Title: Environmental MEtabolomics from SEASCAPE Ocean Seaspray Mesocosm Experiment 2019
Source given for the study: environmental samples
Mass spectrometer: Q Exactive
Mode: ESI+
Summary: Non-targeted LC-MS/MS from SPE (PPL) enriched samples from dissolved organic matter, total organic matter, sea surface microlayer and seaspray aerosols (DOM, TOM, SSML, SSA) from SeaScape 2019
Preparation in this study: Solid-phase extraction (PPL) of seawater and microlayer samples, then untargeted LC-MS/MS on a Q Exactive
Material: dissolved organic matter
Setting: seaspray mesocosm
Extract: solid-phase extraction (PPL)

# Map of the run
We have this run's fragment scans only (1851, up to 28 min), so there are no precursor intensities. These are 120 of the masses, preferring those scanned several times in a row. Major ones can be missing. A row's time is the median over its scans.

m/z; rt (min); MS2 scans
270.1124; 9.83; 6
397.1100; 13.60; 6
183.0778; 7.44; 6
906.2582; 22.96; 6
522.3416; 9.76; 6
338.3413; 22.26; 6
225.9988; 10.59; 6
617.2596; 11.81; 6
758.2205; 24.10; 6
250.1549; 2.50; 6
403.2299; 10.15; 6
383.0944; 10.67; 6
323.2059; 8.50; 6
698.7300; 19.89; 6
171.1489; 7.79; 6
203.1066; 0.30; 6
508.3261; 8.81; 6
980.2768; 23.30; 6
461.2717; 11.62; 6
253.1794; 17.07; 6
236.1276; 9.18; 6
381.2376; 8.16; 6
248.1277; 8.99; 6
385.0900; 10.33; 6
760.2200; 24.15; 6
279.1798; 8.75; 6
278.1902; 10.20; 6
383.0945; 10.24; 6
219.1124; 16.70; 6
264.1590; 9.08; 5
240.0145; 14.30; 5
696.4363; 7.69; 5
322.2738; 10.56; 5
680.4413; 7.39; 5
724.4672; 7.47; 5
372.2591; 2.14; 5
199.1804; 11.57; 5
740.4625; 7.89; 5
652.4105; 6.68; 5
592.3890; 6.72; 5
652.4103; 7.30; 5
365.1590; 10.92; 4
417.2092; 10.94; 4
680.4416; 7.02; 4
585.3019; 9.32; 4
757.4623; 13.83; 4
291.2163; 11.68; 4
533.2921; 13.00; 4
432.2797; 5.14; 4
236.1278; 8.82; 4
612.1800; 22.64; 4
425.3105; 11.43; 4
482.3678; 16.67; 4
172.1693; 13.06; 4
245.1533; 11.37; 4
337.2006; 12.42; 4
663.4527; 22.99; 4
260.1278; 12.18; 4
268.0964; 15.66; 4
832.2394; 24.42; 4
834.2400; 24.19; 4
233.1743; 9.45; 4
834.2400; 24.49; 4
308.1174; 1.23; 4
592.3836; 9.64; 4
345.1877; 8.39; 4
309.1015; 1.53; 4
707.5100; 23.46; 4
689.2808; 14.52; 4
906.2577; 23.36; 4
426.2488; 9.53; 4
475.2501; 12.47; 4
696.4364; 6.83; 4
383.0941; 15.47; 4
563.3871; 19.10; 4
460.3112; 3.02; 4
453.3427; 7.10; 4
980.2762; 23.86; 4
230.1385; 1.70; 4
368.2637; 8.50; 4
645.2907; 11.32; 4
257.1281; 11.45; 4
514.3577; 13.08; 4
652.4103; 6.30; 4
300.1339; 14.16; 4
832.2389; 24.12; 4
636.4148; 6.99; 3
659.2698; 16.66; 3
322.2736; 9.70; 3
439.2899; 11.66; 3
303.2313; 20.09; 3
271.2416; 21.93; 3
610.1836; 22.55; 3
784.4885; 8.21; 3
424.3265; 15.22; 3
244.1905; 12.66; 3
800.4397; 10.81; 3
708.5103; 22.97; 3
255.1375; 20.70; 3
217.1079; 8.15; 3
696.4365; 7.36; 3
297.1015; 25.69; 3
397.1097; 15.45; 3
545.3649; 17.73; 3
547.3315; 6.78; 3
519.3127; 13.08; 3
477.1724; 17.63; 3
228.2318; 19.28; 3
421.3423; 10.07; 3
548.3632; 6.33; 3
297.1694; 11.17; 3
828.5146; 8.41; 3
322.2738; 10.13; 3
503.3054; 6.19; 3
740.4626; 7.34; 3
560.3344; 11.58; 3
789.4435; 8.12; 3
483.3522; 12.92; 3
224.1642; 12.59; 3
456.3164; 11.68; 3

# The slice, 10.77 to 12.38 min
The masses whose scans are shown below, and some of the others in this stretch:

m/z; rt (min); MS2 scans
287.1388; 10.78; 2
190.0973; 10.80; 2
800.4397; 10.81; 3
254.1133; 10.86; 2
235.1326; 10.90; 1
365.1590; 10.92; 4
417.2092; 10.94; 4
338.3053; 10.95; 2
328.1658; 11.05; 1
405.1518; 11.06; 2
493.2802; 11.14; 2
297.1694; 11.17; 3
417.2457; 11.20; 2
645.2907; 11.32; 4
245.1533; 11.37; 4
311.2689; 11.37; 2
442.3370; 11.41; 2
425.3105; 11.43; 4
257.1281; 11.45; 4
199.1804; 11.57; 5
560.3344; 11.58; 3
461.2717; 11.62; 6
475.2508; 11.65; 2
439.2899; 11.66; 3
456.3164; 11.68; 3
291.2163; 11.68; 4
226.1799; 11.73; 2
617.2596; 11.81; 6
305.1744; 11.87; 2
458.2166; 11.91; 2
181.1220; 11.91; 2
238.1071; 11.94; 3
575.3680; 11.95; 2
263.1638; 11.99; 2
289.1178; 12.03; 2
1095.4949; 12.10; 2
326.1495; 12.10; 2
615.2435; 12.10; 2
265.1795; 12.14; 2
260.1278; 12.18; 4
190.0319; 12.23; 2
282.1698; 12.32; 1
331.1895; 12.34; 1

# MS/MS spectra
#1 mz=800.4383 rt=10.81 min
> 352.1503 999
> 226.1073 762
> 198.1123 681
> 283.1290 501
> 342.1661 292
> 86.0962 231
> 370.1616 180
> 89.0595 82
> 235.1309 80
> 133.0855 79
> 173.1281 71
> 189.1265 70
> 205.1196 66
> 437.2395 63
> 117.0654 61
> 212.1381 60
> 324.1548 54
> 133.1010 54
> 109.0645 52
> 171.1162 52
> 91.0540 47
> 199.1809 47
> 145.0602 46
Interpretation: By mass alone: 173.1281 C8H17N2O2+, 171.1162 C13H15+, 133.1010 C10H13+, 133.0855 C6H13O3+, 117.0654 C4H9N2O2+, 109.0645 C7H9O+, 89.0595 C4H9O2+, 86.0962 C5H12N+. Commonly read as 86.0962 (leucine or isoleucine immonium), though other structures fit.

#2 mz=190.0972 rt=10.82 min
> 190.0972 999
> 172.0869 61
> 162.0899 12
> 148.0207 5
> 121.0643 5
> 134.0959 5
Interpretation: Composition C10H12N3O+; not identified further. Confidence 1.00.
Peak formulas, by exact mass: 121.0643: C8H9O+ | 134.0959: C9H12N+ | 172.0869: C10H10N3+ | 190.0972: C10H12N3O+ (precursor)

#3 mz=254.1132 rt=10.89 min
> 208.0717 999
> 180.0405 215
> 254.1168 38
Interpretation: C11H16N3O4+; most likely C11H15N3O4 as [M+H]+. No structure assigned. Confidence 0.75.
Chance of each structure for C11H15N3O4 [M+H]+: diethyl 2-[(1H-pyrazol-5-ylamino)methylidene]propanedioate, CCOC(=O)C(=CNc1ccn[nH]1)C(=O)OCC 0.06 | diethyl 2,6-diaminopyridine-3,5-dicarboxylate, CCOC(=O)c1cc(C(=O)OCC)c(N)nc1N 0.05 | none of these 0.89
Peak formulas, by exact mass: 180.0405: C7H6N3O3+ | 208.0717: C9H10N3O3+

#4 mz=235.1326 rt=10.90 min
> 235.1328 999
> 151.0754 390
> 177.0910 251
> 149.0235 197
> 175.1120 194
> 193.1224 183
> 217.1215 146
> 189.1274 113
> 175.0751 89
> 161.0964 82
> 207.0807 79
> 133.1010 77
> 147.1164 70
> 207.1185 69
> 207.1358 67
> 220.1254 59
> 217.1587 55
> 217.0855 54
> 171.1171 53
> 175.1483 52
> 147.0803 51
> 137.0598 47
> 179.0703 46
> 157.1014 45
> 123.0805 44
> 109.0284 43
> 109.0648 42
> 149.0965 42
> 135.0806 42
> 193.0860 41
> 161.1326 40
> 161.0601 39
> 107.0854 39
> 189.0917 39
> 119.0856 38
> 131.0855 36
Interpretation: C14H19O3+; most likely C14H18O3 as [M+H]+. No structure assigned. Confidence 0.84.
Peak formulas, by exact mass: 107.0854: C8H11+ | 109.0284: C6H5O2+ | 109.0648: C7H9O+ | 119.0856: C9H11+ | 123.0805: C8H11O+ | 131.0855: C10H11+ | 133.1010: C10H13+ | 135.0806: C9H11O+ | 137.0598: C8H9O2+ | 147.0803: C10H11O+ | 147.1164: C11H15+ | 149.0235: C8H5O3+ | 149.0965: C10H13O+ | 151.0754: C9H11O2+ | 157.1014: C12H13+ | 161.0601: C10H9O2+ | 161.0964: C11H13O+ | 161.1326: C12H17+ | 171.1171: C13H15+ | 175.0751: C11H11O2+ | 175.1120: C12H15O+ | 177.0910: C11H13O2+ | 179.0703: C10H11O3+ | 189.1274: C13H17O+ | 193.0860: C11H13O3+ | 193.1224: C12H17O2+ | 217.1215: C14H17O2+ | 235.1328: C14H19O3+ (precursor)

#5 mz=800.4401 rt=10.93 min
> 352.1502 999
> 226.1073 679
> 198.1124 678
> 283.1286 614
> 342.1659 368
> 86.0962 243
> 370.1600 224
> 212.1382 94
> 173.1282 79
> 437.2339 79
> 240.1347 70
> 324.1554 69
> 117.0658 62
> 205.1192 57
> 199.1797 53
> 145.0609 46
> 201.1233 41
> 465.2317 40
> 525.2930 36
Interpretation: By mass alone: 173.1282 C8H17N2O2+, 117.0658 C4H9N2O2+, 86.0962 C5H12N+. Commonly read as 86.0962 (leucine or isoleucine immonium), though other structures fit.

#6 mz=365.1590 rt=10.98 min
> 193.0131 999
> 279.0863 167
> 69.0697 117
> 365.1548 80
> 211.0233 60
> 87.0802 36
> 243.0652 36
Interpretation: Tentative composition C19H25O7+. Confidence 0.83.
Peak formulas, by exact mass: 69.0697: C5H9+ | 193.0131: C9H5O5+ | 211.0233: C9H7O6+ | 279.0863: C14H15O6+ | 365.1548: C19H25O7+ (precursor)

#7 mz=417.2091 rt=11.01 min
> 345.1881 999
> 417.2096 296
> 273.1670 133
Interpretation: C18H34NaO9+; most likely C18H34O9 as [M+Na]+. No structure assigned. Confidence 0.88.
Chance of each structure for C18H34O9 [M+Na]+: C=CCOCCOCCOCCOCCOCCOCCOCCC(=O)O 0.18 | none of these 0.82
Peak formulas, by exact mass: 273.1670: C12H26NaO5+ | 345.1881: C15H30NaO7+ | 417.2096: C18H34NaO9+ (precursor)

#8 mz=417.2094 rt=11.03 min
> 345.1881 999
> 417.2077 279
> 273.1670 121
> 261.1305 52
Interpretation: C18H34NaO9+; most likely C18H34O9 as [M+Na]+. No structure assigned. Confidence 0.88.
Chance of each structure for C18H34O9 [M+Na]+: C=CCOCCOCCOCCOCCOCCOCCOCCC(=O)O 0.18 | none of these 0.82
Peak formulas, by exact mass: 261.1305: C10H22NaO6+ | 273.1670: C12H26NaO5+ | 345.1881: C15H30NaO7+ | 417.2077: C18H34NaO9+ (precursor)

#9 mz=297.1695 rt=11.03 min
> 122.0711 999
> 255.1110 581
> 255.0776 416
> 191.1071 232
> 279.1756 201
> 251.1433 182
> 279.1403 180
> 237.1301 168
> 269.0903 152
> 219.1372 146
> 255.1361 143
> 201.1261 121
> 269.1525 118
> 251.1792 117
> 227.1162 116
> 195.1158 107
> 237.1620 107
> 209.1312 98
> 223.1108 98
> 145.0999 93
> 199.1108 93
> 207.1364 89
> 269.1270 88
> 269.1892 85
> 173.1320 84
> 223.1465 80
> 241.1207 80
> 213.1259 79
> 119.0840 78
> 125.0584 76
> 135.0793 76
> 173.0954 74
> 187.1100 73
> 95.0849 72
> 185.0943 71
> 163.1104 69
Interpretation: Tentative composition C16H25O5+. This scan alone may not settle the call.

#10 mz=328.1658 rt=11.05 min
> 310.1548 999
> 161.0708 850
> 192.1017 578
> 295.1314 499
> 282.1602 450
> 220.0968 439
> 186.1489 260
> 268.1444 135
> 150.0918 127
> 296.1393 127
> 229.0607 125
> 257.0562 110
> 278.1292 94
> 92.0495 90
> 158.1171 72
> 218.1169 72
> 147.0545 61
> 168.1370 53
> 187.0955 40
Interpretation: C18H22N3O3+; most likely C18H21N3O3 as [M+H]+. No structure assigned. Confidence 0.95.
Peak formulas, by exact mass: 92.0495: C6H6N+ | 147.0545: C8H7N2O+ | 150.0918: C9H12NO+ | 158.1171: C8H16NO2+ | 161.0708: C9H9N2O+ | 168.1370: C10H18NO+ | 192.1017: C11H14NO2+ | 218.1169: C13H16NO2+ | 220.0968: C12H14NO3+ | 229.0607: C12H9N2O3+ | 268.1444: C16H18N3O+ | 282.1602: C17H20N3O+ | 295.1314: C17H17N3O2+• | 296.1393: C17H18N3O2+ | 310.1548: C18H20N3O2+

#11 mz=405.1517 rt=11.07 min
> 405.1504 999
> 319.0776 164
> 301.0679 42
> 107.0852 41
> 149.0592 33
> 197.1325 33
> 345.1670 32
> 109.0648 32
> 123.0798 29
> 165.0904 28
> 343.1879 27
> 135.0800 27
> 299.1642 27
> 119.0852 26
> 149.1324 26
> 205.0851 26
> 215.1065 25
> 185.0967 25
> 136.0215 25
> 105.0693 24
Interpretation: Tentative composition C19H26NaO8+. This scan alone may not settle the call. Confidence 0.77.
Chance of each structure for C19H26O8 [M+Na]+: 4,8-Diacetyl-T2-tetrol, CC(=O)OC1CC2(CO)C(C=C1C)OC1C(O)C(OC(C)=O)C2(C)C12CO2 0.17 | none of these 0.83
Peak formulas, by exact mass: 105.0693: C8H9+ | 107.0852: C8H11+ | 109.0648: C7H9O+ | 119.0852: C9H11+ | 123.0798: C8H11O+ | 135.0800: C9H11O+ | 149.0592: C9H9O2+ | 149.1324: C11H17+ | 165.0904: C10H13O2+ | 197.1325: C15H17+ | 205.0851: C12H13O3+ | 215.1065: C14H15O2+ | 301.0679: C14H14NaO6+ | 319.0776: C14H16NaO7+ | 405.1504: C19H26NaO8+ (precursor)

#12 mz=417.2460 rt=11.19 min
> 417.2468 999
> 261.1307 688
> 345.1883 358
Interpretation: C19H38NaO8+; most likely C19H38O8 as [M+Na]+. No structure assigned. Confidence 0.93.
Peak formulas, by exact mass: 261.1307: C10H22NaO6+ | 345.1883: C15H30NaO7+ | 417.2468: C19H38NaO8+ (precursor)

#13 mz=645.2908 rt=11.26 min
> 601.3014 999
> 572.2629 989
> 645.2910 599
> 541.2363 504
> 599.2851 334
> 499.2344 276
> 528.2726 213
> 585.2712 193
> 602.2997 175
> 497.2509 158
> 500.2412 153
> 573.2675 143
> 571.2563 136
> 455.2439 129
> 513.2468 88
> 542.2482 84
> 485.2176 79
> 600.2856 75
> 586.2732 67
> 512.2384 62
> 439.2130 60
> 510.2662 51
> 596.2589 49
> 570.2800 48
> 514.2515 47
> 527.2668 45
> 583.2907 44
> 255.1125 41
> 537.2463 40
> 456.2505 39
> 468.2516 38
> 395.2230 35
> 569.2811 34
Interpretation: C35H41N4O8+; most likely C35H40N4O8 as [M+H]+. No structure assigned. Confidence 0.91.
Peak formulas, by exact mass: 255.1125: C15H15N2O2+ | 455.2439: C28H31N4O2+ | 485.2176: C28H29N4O4+ | 499.2344: C31H33NO5+• | 500.2412: C31H34NO5+ | 512.2384: C27H34N3O7+ | 513.2468: C29H37O8+ | 528.2726: C33H38NO5+ | 542.2482: C28H36N3O8+ | 571.2563: C34H37NO7+• | 572.2629: C34H38NO7+ | 583.2907: C34H39N4O5+ | 599.2851: C34H39N4O6+ | 601.3014: C34H41N4O6+ | 645.2910: C35H41N4O8+ (precursor)

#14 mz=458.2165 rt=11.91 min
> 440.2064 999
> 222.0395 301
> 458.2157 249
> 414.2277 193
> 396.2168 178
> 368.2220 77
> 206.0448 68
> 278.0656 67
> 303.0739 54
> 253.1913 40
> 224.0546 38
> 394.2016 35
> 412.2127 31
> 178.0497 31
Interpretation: C25H32NO7+; most likely C25H31NO7 as [M+H]+. No structure assigned. Confidence 0.77.
Chance of each structure for C25H31NO7 [M+H]+: Thallusin, CC1(C)CCCC2(C)C1CCC1(C)OC(C(=O)O)=C(c3ccc(C(=O)O)nc3C(=O)O)CC12 0.34 | none of these 0.66
Peak formulas, by exact mass: 206.0448: C10H8NO4+ | 222.0395: C10H8NO5+ | 278.0656: C13H12NO6+ | 368.2220: C23H30NO3+ | 396.2168: C24H30NO4+ | 414.2277: C24H32NO5+ | 440.2064: C25H30NO6+ | 458.2157: C25H32NO7+ (precursor)

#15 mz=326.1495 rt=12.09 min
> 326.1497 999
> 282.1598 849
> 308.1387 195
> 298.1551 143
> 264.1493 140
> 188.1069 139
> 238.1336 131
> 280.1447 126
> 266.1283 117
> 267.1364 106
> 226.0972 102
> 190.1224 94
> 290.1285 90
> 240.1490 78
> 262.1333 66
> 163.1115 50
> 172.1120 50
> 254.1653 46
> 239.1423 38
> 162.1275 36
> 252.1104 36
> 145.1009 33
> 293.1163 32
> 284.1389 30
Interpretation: C18H20N3O3+; most likely C18H19N3O3 as [M+H]+. No structure assigned. Confidence 0.95.
Peak formulas, by exact mass: 162.1275: C11H16N+ | 163.1115: C11H15O+ | 172.1120: C12H14N+ | 188.1069: C12H14NO+ | 190.1224: C12H16NO+ | 226.0972: C13H12N3O+ | 238.1336: C15H16N3+ | 239.1423: C17H19O+ | 240.1490: C15H18N3+ | 254.1653: C16H20N3+ | 262.1333: C17H16N3+ | 264.1493: C17H18N3+ | 266.1283: C16H16N3O+ | 280.1447: C17H18N3O+ | 282.1598: C17H20N3O+ | 290.1285: C18H16N3O+ | 298.1551: C17H20N3O2+ | 308.1387: C18H18N3O2+ | 326.1497: C18H20N3O3+ (precursor)

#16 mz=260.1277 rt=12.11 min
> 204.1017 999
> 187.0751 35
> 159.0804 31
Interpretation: C15H18NO3+; most likely C15H17NO3 as [M+H]+. No structure assigned. Confidence 0.98.
Peak formulas, by exact mass: 204.1017: C12H14NO2+

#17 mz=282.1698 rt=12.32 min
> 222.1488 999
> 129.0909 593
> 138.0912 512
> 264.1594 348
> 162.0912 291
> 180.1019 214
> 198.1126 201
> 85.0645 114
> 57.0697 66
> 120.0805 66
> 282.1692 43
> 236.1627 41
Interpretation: C15H24NO4+; most likely C15H23NO4 as [M+H]+. No structure assigned. Confidence 0.99.
Peak formulas, by exact mass: 57.0697: C4H9+ | 85.0645: C5H9O+ | 120.0805: C8H10N+ | 129.0909: C7H13O2+ | 138.0912: C8H12NO+ | 162.0912: C10H12NO+ | 180.1019: C10H14NO2+ | 198.1126: C10H16NO3+ | 222.1488: C13H20NO2+ | 264.1594: C15H22NO3+ | 282.1692: C15H24NO4+ (precursor)

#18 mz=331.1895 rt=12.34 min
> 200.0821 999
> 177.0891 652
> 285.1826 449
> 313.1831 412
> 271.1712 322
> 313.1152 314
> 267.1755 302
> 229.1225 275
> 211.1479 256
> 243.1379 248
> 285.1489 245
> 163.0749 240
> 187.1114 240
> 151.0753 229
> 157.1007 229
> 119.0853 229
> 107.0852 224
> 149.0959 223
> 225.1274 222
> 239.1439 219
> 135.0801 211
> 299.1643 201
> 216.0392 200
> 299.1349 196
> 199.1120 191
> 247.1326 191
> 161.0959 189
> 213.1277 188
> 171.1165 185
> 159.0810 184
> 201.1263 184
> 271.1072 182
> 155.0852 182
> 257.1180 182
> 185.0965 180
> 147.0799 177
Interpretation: Losses from the precursor: CH2O2 to 285.1826. By mass alone: 171.1165 C13H15+, 157.1007 C12H13+, 155.0852 C12H11+, 151.0753 C9H11O2+, 149.0959 C10H13O+, 135.0801 C9H11O+, 119.0853 C9H11+, 107.0852 C8H11+.

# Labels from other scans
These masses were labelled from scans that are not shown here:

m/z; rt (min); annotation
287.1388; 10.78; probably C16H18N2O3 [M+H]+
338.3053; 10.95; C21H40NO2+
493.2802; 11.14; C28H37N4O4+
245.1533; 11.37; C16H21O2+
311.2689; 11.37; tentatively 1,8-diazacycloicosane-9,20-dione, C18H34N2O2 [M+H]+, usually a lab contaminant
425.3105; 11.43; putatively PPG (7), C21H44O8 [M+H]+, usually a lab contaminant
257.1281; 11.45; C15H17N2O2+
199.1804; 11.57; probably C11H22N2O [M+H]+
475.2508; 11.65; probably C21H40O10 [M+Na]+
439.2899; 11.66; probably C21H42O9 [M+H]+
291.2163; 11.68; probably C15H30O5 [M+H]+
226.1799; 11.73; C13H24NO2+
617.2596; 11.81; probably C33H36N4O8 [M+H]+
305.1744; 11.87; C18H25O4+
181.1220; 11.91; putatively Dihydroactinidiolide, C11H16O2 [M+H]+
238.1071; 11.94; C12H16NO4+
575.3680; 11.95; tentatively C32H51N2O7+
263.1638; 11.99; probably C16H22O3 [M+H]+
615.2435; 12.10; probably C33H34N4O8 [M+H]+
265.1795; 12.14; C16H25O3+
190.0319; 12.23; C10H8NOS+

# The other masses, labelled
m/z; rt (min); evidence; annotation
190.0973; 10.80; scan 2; C10H12N3O+
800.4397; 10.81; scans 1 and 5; unknown
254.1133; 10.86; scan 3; probably C11H15N3O4 [M+H]+
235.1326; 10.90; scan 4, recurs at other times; probably C14H18O3 [M+H]+ (perhaps background, or a peak's tail)
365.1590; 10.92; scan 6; tentatively C19H25O7+
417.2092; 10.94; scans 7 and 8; probably C18H34O9 [M+Na]+
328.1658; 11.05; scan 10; probably C18H21N3O3 [M+H]+
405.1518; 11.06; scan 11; tentatively C19H26NaO8+
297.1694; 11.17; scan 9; tentatively C16H25O5+
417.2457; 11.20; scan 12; probably C19H38O8 [M+Na]+
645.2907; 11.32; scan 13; probably C35H40N4O8 [M+H]+
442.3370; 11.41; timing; probably [M+NH4]+ of the molecule that gives 425.3105 (putatively PPG (7)), usually a lab contaminant
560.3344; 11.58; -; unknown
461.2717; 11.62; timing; probably [M+Na]+ of the molecule that gives 439.2899 (C21H42O9)
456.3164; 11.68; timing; probably [M+NH4]+ of the molecule that gives 439.2899 (C21H42O9)
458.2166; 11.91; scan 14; probably C25H31NO7 [M+H]+
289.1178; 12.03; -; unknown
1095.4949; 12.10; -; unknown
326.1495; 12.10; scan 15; probably C18H19N3O3 [M+H]+
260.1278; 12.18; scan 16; probably C15H17NO3 [M+H]+
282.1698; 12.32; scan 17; probably C15H23NO4 [M+H]+
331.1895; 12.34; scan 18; unknown

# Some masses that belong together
- At 11.43 min, 2 masses probably come from one molecule, putatively PPG (7) (C21H44O8), usually a lab contaminant: 425.3105 [M+H]+ and 442.3370 [M+NH4]+.
- At 11.66 min, 3 masses probably come from one molecule, C21H42O9: 439.2899 [M+H]+, 461.2717 [M+Na]+ and 456.3164 [M+NH4]+.